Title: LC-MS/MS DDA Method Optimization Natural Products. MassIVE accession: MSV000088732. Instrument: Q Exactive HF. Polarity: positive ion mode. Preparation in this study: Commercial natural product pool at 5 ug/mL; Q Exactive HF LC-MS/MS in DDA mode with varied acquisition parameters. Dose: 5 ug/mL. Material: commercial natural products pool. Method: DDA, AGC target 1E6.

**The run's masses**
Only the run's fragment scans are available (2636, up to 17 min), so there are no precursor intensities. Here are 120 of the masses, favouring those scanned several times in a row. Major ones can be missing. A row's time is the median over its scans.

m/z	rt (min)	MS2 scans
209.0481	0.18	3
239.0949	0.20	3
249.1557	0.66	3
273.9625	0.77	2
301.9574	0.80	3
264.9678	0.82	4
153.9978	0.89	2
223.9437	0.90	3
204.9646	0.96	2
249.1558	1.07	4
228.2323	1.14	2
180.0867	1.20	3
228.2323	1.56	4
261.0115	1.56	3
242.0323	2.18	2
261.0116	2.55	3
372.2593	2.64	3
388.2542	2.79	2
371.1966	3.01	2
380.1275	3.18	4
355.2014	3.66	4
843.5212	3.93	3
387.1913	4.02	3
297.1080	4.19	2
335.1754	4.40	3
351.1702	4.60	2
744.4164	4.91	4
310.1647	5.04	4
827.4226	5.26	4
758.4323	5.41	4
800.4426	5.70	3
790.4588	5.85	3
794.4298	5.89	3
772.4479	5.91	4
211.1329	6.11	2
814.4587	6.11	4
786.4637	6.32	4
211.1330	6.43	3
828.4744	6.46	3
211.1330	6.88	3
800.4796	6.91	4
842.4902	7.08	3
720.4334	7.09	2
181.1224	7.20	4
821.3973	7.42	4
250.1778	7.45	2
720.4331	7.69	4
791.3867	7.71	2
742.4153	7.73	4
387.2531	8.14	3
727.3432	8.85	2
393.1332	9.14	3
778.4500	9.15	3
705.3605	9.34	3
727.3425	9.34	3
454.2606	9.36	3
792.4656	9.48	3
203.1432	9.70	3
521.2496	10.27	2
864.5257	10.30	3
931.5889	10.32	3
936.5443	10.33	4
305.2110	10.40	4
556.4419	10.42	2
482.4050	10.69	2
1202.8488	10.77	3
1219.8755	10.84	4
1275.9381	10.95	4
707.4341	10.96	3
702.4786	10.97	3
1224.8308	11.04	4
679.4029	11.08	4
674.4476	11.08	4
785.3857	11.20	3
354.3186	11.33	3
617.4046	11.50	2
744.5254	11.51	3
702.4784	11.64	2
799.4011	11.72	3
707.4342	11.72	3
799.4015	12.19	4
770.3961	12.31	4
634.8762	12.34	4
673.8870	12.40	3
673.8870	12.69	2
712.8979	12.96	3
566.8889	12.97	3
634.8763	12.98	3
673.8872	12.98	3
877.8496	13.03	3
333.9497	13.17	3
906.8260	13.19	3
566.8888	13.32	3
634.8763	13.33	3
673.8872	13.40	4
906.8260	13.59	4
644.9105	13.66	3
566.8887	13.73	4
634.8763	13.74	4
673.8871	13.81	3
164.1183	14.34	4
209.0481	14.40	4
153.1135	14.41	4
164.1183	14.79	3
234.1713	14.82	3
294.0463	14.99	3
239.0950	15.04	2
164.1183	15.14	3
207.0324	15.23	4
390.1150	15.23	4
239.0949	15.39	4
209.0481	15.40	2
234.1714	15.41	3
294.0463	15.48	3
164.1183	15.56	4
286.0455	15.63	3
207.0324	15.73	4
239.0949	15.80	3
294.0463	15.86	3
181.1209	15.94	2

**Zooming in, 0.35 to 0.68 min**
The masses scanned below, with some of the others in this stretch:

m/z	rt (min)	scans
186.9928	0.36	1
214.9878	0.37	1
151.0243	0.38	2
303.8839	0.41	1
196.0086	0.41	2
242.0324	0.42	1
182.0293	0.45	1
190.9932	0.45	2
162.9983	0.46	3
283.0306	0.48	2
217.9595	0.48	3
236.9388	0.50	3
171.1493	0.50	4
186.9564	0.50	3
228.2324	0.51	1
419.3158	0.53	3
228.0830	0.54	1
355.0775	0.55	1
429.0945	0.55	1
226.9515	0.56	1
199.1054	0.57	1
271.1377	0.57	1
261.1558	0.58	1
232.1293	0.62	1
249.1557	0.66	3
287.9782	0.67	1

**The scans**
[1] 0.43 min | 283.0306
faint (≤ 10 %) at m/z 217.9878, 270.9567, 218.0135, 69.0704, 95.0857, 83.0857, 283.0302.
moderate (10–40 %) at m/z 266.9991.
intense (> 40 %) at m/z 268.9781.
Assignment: Reads as inorganic or metal-containing ion. Confidence 0.80.

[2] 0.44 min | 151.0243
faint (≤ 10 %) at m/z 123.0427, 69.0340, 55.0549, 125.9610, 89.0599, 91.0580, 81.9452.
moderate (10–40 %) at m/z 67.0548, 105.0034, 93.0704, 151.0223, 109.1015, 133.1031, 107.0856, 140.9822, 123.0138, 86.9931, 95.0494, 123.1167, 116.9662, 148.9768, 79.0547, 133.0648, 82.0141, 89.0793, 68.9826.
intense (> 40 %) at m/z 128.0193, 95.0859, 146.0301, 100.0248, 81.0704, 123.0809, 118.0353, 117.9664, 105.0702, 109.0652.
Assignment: No confident match or formula.

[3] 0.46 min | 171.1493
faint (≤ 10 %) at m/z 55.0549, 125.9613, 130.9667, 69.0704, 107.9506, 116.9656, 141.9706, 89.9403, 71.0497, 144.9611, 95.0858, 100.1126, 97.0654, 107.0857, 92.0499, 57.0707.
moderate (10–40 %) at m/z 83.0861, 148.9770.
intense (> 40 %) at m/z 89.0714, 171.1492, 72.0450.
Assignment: Likely formula C9H18N2O ([M+H]+, ion C9H19N2O+). Confidence 0.89.
Structure candidates for C9H18N2O [M+H]+, most likely first:
  3-Cyclohexyl-1,1-dimethylurea, CN(C)C(=O)NC1CCCCC1: 0.14
  not listed: 0.86
Fragment ions:
  55.0549: C4H7+ loss of C5H12N2O
  72.0450: C3H6NO+ loss of C6H13N
  83.0861: C6H11+ loss of C3H8N2O
  89.0714: C3H9N2O+ loss of C6H10
  171.1492: precursor

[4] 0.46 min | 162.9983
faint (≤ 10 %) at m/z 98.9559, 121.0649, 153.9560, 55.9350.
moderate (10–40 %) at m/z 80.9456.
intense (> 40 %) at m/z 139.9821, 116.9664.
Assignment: Reads as inorganic or metal-containing ion. Confidence 0.80.

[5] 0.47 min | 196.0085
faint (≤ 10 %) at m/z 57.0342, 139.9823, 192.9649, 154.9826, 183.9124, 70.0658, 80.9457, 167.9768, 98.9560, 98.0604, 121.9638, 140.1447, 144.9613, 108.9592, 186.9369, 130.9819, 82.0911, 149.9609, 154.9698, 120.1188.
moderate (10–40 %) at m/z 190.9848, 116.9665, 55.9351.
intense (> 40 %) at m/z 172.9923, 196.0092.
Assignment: Reads as inorganic or metal-containing ion. Confidence 0.80.

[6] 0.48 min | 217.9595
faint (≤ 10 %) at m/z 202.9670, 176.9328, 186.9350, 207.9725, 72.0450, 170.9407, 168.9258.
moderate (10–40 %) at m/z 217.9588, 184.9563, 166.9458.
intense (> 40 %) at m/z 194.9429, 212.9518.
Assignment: Reads as inorganic or metal-containing ion. Confidence 0.80.

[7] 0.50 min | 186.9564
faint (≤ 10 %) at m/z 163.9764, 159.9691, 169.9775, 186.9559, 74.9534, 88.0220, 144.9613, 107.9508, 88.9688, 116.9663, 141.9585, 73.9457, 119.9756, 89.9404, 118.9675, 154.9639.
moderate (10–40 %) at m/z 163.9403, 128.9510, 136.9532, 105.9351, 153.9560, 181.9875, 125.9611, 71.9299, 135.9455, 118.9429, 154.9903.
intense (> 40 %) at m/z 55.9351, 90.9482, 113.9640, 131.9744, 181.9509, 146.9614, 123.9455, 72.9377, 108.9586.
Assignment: Reads as inorganic or metal-containing ion. Confidence 0.80.

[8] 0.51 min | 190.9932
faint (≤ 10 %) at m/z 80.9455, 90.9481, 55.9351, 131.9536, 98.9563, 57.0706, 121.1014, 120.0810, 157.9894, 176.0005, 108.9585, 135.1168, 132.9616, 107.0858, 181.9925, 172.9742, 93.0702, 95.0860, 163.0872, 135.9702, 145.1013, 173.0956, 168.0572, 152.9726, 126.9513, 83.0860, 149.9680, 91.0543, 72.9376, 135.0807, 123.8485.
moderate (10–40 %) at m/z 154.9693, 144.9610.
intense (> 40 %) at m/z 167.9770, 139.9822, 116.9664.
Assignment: Reads as inorganic or metal-containing ion. Confidence 0.80.

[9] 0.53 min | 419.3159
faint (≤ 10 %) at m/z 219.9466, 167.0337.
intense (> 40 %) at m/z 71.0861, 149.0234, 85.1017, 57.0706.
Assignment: Likely formula C26H42O4 ([M+H]+, ion C26H43O4+). Confidence 0.98. Likely class: Benzene and substituted derivatives.
Fragment ions:
  57.0706: C4H9+
  71.0861: C5H11+
  85.1017: C6H13+
  149.0234: C8H5O3+

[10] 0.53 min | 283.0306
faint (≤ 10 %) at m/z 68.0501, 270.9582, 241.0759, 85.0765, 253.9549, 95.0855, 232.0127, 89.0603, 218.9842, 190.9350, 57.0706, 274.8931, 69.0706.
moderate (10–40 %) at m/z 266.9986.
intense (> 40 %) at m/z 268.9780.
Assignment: Reads as inorganic or metal-containing ion. Confidence 0.80.

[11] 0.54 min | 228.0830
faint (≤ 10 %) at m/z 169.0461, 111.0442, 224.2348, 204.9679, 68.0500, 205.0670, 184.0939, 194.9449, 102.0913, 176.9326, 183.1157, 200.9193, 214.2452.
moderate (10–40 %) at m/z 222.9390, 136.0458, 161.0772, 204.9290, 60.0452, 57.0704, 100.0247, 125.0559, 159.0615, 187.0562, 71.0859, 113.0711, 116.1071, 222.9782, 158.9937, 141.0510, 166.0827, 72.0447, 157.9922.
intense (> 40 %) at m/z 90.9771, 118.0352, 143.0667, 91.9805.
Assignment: By mass alone: 116.1071 C6H14NO+, 102.0913 C5H12NO+, 72.0447 C3H6NO+, 71.0859 C5H11+, 68.0500 C4H6N+.

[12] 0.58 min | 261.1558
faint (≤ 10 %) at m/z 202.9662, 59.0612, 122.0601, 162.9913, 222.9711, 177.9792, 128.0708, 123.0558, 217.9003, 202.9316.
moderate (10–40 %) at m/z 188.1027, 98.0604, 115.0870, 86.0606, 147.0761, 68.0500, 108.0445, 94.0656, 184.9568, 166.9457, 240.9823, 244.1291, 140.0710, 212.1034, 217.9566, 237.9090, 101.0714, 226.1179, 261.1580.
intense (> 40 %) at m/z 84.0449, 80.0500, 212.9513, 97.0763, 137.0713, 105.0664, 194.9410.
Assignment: Likely formula C10H20N4O4 ([M+H]+, ion C10H21N4O4+). Confidence 0.92. Likely class: Carboxylic acids and derivatives.
Fragment ions:
  59.0612: C2H7N2+
  68.0500: C4H6N+ loss of C6H15N3O4
  80.0500: C5H6N+ loss of C5H15N3O4
  84.0449: C4H6NO+ loss of C6H15N3O3
  86.0606: C4H8NO+ loss of C6H13N3O3
  94.0656: C6H8N+ loss of C4H13N3O4
  97.0763: C5H9N2+ loss of C5H12N2O4
  98.0604: C5H8NO+ loss of C5H13N3O3
  101.0714: C4H9N2O+ loss of C6H12N2O3
  105.0664: C3H9N2O2+ loss of C7H12N2O2
  108.0445: C6H6NO+
  115.0870: C5H11N2O+ loss of C5H10N2O3
  122.0601: C7H8NO+
  123.0558: C6H7N2O+
  128.0708: C6H10NO2+ loss of C4H11N3O2
  137.0713: C7H9N2O+
  140.0710: C7H10NO2+ loss of C3H11N3O2
  147.0761: C5H11N2O3+ loss of C5H10N2O
  188.1027: C7H14N3O3+ loss of C3H7NO
  212.1034: C9H14N3O3+
  244.1291: C10H18N3O4+ loss of NH3
  261.1580: precursor

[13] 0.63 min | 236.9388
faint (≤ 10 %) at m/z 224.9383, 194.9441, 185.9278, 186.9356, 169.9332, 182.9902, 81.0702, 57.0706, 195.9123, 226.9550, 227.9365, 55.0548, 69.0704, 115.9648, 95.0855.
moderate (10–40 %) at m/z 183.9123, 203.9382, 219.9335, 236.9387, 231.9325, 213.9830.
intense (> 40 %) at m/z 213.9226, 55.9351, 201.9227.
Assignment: Reads as inorganic or metal-containing ion. Confidence 0.80.

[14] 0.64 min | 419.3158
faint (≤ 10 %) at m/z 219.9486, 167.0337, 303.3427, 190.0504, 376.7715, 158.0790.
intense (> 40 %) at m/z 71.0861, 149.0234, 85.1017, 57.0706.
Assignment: Likely formula C26H42O4 ([M+H]+, ion C26H43O4+). Confidence 0.98. Likely class: Benzene and substituted derivatives.
Fragment ions:
  57.0706: C4H9+
  71.0861: C5H11+
  85.1017: C6H13+
  149.0234: C8H5O3+

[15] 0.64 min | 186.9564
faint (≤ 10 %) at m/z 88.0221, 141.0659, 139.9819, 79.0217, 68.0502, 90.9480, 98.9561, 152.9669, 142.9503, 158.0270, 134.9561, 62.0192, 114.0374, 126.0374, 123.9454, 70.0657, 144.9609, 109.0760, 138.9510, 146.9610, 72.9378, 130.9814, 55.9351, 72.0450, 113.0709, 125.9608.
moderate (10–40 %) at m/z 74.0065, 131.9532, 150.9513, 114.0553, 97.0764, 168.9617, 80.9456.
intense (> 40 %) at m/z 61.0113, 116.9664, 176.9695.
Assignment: Reads as inorganic or metal-containing ion. A better scan would help confirm this. Confidence 0.78.

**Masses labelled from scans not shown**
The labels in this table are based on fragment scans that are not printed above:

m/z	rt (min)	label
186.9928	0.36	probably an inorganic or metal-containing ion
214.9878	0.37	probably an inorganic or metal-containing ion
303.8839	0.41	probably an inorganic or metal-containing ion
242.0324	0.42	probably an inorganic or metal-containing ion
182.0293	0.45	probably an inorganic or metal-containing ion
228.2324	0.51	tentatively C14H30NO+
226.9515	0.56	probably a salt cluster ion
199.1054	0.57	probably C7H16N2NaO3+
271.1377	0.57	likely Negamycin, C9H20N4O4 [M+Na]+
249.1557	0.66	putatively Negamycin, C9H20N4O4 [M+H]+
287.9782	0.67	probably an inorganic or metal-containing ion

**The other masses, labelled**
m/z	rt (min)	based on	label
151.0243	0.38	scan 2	unlabelled
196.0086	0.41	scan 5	probably an inorganic or metal-containing ion
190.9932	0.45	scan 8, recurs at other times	probably an inorganic or metal-containing ion (perhaps background, or a peak's tail)
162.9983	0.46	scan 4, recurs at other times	probably an inorganic or metal-containing ion (perhaps background, or a peak's tail)
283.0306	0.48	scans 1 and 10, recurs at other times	probably an inorganic or metal-containing ion (perhaps background, or a peak's tail)
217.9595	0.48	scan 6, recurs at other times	probably an inorganic or metal-containing ion (perhaps background, or a peak's tail)
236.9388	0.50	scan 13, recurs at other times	probably an inorganic or metal-containing ion (perhaps background, or a peak's tail)
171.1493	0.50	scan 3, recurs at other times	probably C9H18N2O [M+H]+ (perhaps background, or a peak's tail)
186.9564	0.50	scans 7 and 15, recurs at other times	probably an inorganic or metal-containing ion (perhaps background, or a peak's tail)
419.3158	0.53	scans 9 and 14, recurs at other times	probably C26H42O4 [M+H]+ (perhaps background, or a peak's tail)
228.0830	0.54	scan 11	unlabelled
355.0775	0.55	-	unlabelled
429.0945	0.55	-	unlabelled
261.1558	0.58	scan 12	probably C10H20N4O4 [M+H]+
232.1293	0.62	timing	probably [M+H-NH3]+ of the molecule that gives 249.1557 (putatively Negamycin)

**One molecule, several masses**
- At 0.66 min, 2 masses probably come from one molecule, putatively Negamycin (C9H20N4O4): 249.1557 [M+H]+ and 232.1293 [M+H-NH3]+.